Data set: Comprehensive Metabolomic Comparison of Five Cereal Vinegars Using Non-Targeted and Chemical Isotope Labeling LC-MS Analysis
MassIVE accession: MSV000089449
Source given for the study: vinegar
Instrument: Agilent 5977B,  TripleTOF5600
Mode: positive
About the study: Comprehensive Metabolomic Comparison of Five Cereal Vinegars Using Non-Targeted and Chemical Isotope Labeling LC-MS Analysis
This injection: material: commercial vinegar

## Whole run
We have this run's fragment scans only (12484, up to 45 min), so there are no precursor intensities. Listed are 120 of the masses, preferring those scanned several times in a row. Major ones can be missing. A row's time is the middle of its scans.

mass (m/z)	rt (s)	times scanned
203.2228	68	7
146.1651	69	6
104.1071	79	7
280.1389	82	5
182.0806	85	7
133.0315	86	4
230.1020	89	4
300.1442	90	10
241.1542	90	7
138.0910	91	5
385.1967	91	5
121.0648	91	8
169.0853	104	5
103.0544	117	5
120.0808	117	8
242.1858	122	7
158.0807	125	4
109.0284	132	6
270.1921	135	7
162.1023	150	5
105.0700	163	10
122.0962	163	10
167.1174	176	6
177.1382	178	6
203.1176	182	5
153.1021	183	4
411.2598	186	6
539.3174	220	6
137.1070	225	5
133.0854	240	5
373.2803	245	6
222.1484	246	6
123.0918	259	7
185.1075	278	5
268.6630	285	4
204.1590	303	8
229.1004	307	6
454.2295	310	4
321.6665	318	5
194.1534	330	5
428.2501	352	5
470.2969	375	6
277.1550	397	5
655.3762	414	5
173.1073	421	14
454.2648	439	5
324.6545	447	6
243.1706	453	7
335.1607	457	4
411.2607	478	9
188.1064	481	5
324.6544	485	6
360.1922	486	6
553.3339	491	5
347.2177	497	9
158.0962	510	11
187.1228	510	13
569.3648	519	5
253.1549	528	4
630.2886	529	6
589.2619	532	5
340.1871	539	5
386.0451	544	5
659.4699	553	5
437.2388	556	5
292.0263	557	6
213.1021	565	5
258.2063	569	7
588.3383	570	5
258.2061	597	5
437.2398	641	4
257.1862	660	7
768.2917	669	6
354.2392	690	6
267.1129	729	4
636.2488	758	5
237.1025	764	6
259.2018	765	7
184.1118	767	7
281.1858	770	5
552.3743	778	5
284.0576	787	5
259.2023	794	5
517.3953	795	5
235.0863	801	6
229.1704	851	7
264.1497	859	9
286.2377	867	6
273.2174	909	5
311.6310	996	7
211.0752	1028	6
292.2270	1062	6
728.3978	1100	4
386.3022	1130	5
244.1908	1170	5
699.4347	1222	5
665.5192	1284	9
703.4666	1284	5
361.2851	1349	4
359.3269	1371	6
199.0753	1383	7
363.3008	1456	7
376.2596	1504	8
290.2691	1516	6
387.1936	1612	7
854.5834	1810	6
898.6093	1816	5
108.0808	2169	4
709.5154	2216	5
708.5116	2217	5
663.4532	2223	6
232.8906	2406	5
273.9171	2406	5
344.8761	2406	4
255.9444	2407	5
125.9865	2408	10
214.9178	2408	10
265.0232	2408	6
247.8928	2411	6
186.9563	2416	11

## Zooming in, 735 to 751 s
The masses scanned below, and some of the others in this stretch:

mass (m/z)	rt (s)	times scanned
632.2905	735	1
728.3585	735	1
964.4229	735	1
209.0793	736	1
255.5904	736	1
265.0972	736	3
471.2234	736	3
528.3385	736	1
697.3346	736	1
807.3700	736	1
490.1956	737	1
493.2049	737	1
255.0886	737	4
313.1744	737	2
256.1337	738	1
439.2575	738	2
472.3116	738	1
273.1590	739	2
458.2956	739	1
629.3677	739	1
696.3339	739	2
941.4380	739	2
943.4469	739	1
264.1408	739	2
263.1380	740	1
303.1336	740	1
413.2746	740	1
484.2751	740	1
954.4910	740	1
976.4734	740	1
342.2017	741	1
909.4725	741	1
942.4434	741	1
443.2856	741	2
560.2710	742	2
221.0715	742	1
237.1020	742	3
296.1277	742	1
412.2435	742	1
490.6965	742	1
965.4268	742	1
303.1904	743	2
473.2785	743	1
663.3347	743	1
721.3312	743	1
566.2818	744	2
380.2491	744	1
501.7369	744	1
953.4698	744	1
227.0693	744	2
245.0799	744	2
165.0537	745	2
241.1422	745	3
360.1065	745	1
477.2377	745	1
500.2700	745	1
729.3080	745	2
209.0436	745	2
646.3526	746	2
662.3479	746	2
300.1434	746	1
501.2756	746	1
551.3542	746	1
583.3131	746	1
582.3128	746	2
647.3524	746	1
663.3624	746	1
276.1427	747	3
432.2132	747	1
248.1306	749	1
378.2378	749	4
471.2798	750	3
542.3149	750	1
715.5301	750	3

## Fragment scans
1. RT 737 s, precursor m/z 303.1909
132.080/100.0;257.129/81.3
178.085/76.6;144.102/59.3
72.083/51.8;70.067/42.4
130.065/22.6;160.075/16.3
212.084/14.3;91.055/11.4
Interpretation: Small ions: 91.055 C7H7+. Formula: undetermined. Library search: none.

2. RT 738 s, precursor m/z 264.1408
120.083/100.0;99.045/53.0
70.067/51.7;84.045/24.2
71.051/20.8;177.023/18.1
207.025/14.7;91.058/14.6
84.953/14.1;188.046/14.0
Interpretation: Small ions: 84.045 C4H6NO+. Formula: undetermined. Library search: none.

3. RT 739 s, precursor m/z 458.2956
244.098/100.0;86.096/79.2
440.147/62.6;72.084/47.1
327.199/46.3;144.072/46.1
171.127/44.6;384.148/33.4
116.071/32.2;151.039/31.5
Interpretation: Small ions: 116.071 C5H10NO2+, 86.096 C5H12N+. Formula: undetermined. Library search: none.

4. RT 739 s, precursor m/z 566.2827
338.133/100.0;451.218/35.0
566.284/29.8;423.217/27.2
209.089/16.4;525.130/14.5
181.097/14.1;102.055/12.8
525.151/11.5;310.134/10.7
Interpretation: Small ions: 102.055 C4H8NO2+. Formula: undetermined. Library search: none.

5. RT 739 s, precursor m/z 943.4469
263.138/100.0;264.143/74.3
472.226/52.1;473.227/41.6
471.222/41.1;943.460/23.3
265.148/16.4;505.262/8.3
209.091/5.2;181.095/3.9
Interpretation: Tentative composition C48H61N8O12+. The selected precursor is its M+2 isotope peak. Confidence 0.70.

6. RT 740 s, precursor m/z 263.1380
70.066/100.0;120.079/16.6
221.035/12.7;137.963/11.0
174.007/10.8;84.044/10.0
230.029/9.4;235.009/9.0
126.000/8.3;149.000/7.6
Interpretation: C14H19N2O3+; most likely C14H18N2O3 as [M+H]+. No structure assigned. This scan alone may not settle the call. Confidence 0.76.
Annotated peaks: m/z 70.066 C4H8N+ | m/z 84.044 C4H6NO+

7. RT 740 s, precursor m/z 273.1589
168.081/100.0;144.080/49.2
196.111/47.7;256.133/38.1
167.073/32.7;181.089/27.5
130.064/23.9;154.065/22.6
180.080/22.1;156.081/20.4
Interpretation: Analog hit: Spiro[cyclohexane-1,1'-[1H]pyrido[3,4-b]indole], 2',3',4',9'-tetrahydro- | c1ccc2c3c([nH]c2c1)C1(CCCCC1)NCC3 | [M+H]+ | delta +31.9898 | +O2. That gives C16H20N2O2 ([M+H]+). The formula is firmer than the structure.
Annotated peaks: m/z 130.064 C9H8N+ | m/z 144.080 C10H10N+ | m/z 154.065 C11H8N+ | m/z 156.081 C11H10N+ | m/z 167.073 C12H9N+• | m/z 168.081 C12H10N+ | m/z 180.080 C13H10N+ | m/z 181.089 C13H11N+• | m/z 196.111 C14H14N+ (C2H7NO2 lost) | m/z 256.133 C16H18NO2+ (NH3 lost)

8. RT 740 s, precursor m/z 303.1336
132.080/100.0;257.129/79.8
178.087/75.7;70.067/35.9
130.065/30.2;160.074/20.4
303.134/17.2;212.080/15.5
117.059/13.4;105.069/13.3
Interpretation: C16H19N2O4+; most likely C16H18N2O4 as [M+H]+. No structure assigned. Confidence 0.99.
Annotated peaks: m/z 105.069 C8H9+ | m/z 130.065 C9H8N+ | m/z 132.080 C9H10N+ | m/z 178.087 C10H12NO2+ | m/z 212.080 C9H12N2O4+• | m/z 257.129 C15H17N2O2+ (CH2O2 lost) | m/z 303.134 C16H19N2O4+ precursor
Ranked candidates for C16H18N2O4 [M+H]+: O=C(O)CN1C(=O)C2CCCN2C(=O)C1Cc1ccccc1 (in silico), p=16% | not listed, p=84%

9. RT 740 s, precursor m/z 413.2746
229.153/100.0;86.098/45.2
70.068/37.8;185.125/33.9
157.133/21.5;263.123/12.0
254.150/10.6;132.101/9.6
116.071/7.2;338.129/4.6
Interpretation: Tentative composition C20H37N4O5+. This scan alone may not settle the call.

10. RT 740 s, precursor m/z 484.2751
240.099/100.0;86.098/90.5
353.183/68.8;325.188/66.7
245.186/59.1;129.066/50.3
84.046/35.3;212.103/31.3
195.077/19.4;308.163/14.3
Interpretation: C22H38N5O7+; most likely C22H37N5O7 as [M+H]+. No structure assigned. Confidence 0.90.
Annotated peaks: m/z 129.066 C5H9N2O2+ | m/z 195.077 C9H11N2O3+ | m/z 212.103 C9H14N3O3+ | m/z 240.099 C10H14N3O4+ | m/z 245.186 C12H25N2O3+ | m/z 353.183 C16H25N4O5+

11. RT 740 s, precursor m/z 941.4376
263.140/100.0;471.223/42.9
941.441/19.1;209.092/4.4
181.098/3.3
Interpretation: Tentative composition C48H61N8O12+. Confidence 0.90.
Annotated peaks: m/z 209.092 C10H13N2O3+ | m/z 263.140 C14H19N2O3+ | m/z 941.441 C48H61N8O12+ precursor
Ranked candidates for C24H30N4O6 [2M+H]+: O=C1CCC(C(=O)N2CCCC2C(=O)NC(Cc2ccccc2)C(=O)N2CCCC2C(=O)O)N1 (in silico), p=12% | O=C1CCC(C(=O)N2CCCC2C(=O)N2CCCC2C(=O)NC(Cc2ccccc2)C(=O)O)N1 (in silico), p=4% | CC=C(NC(=O)C1CCCN1C=O)C(=O)N1CCCC1C(=O)NC(Cc1ccccc1)C(=O)O (in silico), p=4% | not listed, p=80%

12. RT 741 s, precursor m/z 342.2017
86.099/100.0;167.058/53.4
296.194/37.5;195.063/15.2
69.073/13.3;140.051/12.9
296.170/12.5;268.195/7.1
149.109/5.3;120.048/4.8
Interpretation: Tentative composition C16H28N3O5+. The call may need more than this one scan.

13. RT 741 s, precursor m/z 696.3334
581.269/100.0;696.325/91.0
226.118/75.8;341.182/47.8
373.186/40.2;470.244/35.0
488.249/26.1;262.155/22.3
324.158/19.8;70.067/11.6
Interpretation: Formula: undetermined. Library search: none.

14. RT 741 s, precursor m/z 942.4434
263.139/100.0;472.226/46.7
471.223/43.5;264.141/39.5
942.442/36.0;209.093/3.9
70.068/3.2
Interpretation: Tentative composition C48H61N8O12+. The selected precursor is its M+1 isotope peak. Confidence 0.83.

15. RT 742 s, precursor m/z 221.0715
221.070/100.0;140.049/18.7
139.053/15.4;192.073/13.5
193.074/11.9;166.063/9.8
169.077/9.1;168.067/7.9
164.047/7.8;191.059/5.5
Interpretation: Ion formula C14H9N2O+; adduct and structure open. May be an in-source fragment.

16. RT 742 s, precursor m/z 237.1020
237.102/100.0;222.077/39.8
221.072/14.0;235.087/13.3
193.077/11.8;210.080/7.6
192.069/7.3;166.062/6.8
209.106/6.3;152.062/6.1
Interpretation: Tentatively 7,12-dihydro-6H-indolo[2,3-a]quinolizin-4-one, O=c1cccc2n1CCc1c-2[nH]c2ccccc12 or a related isomer (C15H12N2O, [M+H]+). Confidence 0.50.
Annotated peaks: m/z 152.062 C12H8+• | m/z 192.069 C13H8N2+• | m/z 193.077 C13H9N2+ (C2H4O lost) | m/z 209.106 C14H13N2+ (CO lost) | m/z 210.080 C13H10N2O+• | m/z 221.072 C14H9N2O+ (CH4 lost) | m/z 222.077 C14H10N2O+• | m/z 237.102 C15H13N2O+ precursor
Ranked candidates for C15H12N2O [M+H]+: 7,12-dihydro-6H-indolo[2,3-a]quinolizin-4-one, O=c1cccc2n1CCc1c-2[nH]c2ccccc12, p=32% | not listed, p=68%

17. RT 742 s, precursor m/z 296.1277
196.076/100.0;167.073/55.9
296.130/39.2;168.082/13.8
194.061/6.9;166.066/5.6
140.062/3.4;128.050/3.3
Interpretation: Tentative composition C18H18NO3+. Confidence 0.68.
Annotated peaks: m/z 166.066 C12H8N+ | m/z 167.073 C12H9N+• | m/z 168.082 C12H10N+ | m/z 194.061 C13H8NO+ | m/z 196.076 C13H10NO+ | m/z 296.130 C18H18NO3+ precursor

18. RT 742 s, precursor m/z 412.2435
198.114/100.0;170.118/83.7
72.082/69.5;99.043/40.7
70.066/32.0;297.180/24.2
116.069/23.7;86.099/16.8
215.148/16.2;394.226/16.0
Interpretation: Ion formula C20H34N3O6+; adduct and structure open. Confidence 0.98.
Annotated peaks: m/z 70.066 C4H8N+ | m/z 116.069 C5H10NO2+ | m/z 170.118 C9H16NO2+ | m/z 198.114 C13H14N2+• | m/z 297.180 C15H25N2O4+

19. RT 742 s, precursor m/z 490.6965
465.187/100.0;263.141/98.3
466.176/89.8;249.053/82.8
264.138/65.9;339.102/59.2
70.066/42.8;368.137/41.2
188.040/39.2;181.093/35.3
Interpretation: Small ions: 70.066 C4H8N+. Formula: undetermined. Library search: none.

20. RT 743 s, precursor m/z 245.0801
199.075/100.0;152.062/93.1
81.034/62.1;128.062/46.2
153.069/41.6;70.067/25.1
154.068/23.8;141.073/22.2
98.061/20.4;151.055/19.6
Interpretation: Level 4: C14H12O4 | [M+H]+.
Annotated peaks: m/z 81.034 C5H5O+ | m/z 128.062 C10H8+• | m/z 151.055 C12H7+ (C2H6O4 lost) | m/z 152.062 C12H8+• | m/z 153.069 C12H9+ (C2H4O4 lost) | m/z 199.075 C13H11O2+ (CH2O2 lost)

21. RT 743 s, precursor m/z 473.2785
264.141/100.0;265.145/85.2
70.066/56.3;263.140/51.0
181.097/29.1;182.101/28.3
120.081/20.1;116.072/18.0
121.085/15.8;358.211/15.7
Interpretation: Small ions: 121.085 C5H13O3+, 120.081 C8H10N+, 116.072 C5H10NO2+. Formula: undetermined. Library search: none.

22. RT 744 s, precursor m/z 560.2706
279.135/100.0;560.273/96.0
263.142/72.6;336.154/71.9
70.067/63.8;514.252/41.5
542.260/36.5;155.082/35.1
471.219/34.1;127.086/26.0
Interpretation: Precursor loses H2O to 542.260. Formula: undetermined. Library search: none.

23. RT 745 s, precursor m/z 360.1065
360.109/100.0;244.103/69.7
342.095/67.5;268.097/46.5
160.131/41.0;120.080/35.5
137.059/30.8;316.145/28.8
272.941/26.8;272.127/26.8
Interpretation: Precursor loses H2O to 342.095. Formula: undetermined. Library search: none.

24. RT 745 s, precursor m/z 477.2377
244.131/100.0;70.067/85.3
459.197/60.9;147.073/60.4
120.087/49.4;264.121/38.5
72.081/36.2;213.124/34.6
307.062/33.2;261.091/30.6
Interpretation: Small ions: 72.081 C4H10N+. Formula: undetermined. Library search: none.

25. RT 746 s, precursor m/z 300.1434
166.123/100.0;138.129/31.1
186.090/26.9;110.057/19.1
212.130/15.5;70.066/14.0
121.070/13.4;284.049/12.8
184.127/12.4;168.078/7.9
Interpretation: Small ions: 70.066 C4H8N+. Formula: undetermined. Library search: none.

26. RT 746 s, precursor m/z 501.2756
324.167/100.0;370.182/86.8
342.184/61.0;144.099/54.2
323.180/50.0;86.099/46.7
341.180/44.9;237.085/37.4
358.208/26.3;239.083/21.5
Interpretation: Formula: undetermined. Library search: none.

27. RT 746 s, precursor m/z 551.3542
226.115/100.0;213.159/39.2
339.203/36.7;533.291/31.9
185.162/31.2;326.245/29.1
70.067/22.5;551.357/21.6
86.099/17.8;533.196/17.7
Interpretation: Tentative composition C27H47N6O6+. Confidence 0.57.
Annotated peaks: m/z 213.159 C11H21N2O2+ | m/z 226.115 C5H16N5O5+ | m/z 339.203 C16H27N4O4+ | m/z 551.357 C27H47N6O6+ precursor

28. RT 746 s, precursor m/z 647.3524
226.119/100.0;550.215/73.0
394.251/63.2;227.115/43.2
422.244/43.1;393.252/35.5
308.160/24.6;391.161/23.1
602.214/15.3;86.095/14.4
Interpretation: Small ions: 86.095 C5H12N+. Formula: undetermined. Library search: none.

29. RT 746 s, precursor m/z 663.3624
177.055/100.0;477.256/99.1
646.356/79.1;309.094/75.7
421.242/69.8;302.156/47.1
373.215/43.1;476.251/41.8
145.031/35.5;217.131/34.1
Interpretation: Candidate ion formulas, none certain: C30H55N4O10S+ 0.16. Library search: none.

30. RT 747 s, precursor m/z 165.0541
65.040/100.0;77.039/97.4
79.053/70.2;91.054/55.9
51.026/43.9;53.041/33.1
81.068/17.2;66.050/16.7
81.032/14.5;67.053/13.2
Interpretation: Tentative composition C9H9O3+. The call may need more than this one scan. Confidence 0.73.
Annotated peaks: m/z 65.040 C5H5+ | m/z 67.053 C5H7+ (C4H2O3 lost) | m/z 77.039 C6H5+ (C3H4O3 lost) | m/z 91.054 C7H7+ (C2H2O3 lost)

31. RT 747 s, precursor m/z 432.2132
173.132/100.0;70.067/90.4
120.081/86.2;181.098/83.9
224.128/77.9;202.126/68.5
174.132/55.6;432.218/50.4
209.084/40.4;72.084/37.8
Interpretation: Small ions: 120.081 C8H10N+. Formula: undetermined. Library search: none.

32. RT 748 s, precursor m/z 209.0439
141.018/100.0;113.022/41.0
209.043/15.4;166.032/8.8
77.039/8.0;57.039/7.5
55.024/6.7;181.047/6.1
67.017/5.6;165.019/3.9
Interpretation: Candidate ion formulas, none certain: C8H11F2O2S+ 0.97. If C8H11F2O2S+: assigned ions: 113.022 C3H7F2S+, 67.017 C4H3O+. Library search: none.

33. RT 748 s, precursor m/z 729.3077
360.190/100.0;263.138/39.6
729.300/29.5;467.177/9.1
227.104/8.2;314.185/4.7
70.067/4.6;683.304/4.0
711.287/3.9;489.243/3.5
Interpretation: Candidate ion formulas, none certain: C33H49N2O16+ 0.33. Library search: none.

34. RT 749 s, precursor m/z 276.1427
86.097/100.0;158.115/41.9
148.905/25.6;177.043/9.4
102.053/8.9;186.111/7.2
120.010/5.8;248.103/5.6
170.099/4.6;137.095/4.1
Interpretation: Tentative composition C12H22NO6+. The call may need more than this one scan. Confidence 0.62.
Annotated peaks: m/z 86.097 C5H12N+ | m/z 137.095 C9H13O+ | m/z 186.111 C9H16NO3+ (C3H6O3 lost)

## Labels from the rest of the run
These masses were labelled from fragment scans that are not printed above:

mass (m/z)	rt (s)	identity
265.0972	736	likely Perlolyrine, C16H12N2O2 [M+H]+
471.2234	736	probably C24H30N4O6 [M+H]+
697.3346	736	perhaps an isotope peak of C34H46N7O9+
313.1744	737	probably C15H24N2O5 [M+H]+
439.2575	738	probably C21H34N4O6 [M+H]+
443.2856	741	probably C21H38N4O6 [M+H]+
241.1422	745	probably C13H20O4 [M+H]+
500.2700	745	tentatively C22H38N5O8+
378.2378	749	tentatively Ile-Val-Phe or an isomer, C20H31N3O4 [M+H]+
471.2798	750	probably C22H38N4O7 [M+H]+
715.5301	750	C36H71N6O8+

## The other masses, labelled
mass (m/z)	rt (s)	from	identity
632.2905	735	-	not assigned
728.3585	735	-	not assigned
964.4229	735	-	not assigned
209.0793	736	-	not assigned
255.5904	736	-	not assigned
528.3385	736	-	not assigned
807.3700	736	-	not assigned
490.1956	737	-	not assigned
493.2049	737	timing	probably [M+Na]+ of the molecule that gives 471.2234 (C24H30N4O6)
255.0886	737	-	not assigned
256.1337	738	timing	probably [M+H-NH3]+ of the molecule that gives 273.1590 (C16H20N2O2)
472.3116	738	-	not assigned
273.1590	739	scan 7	probably C16H20N2O2 [M+H]+
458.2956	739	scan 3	not assigned
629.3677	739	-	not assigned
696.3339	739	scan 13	not assigned
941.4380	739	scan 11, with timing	probably [2M+H]+ of the molecule that gives 471.2234 (C24H30N4O6)
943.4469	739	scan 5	perhaps an isotope peak of C48H61N8O12+
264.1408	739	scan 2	not assigned
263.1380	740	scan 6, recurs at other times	probably C14H18N2O3 [M+H]+ (perhaps background, or a peak's tail)
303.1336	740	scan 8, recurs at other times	probably C16H18N2O4 [M+H]+ (perhaps background, or a peak's tail)
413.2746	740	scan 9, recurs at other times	tentatively C20H37N4O5+ (perhaps background, or a peak's tail)
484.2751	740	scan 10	probably C22H37N5O7 [M+H]+
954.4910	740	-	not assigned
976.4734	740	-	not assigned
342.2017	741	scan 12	tentatively C16H28N3O5+
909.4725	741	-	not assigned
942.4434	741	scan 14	perhaps an isotope peak of C48H61N8O12+
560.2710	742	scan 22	not assigned
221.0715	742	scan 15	probably C14H9N2O+
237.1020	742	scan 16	tentatively 7,12-dihydro-6H-indolo[2,3-a]quinolizin-4-one or an isomer, C15H12N2O [M+H]+
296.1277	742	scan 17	tentatively C18H18NO3+
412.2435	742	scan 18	C20H34N3O6+
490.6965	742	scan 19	not assigned
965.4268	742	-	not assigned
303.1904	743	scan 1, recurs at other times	not assigned (perhaps background, or a peak's tail)
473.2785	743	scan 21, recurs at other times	not assigned (perhaps background, or a peak's tail)
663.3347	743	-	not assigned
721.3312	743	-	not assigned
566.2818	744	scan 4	not assigned
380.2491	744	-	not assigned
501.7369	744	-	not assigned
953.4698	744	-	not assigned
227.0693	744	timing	probably [M+H-H2O]+ of the molecule that gives 245.0799 (C14H12O4)
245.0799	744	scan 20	probably C14H12O4 [M+H]+
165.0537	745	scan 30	tentatively C9H9O3+
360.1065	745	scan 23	not assigned
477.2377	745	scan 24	not assigned
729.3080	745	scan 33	not assigned
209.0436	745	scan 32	not assigned
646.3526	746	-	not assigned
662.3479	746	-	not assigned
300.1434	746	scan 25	not assigned
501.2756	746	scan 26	not assigned
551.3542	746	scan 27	tentatively C27H47N6O6+
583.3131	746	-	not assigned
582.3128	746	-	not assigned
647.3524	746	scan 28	not assigned
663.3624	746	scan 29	not assigned
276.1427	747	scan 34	tentatively C12H22NO6+
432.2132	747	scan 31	not assigned
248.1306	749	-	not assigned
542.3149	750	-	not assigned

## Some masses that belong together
- At 736 s, 3 masses probably come from one molecule, C24H30N4O6: 471.2234 [M+H]+, 493.2049 [M+Na]+ and 941.4380 [2M+H]+.
- At 739 s, 2 masses probably come from one molecule, C16H20N2O2: 273.1590 [M+H]+ and 256.1337 [M+H-NH3]+.
- At 744 s, 2 masses probably come from one molecule, C14H12O4: 245.0799 [M+H]+ and 227.0693 [M+H-H2O]+.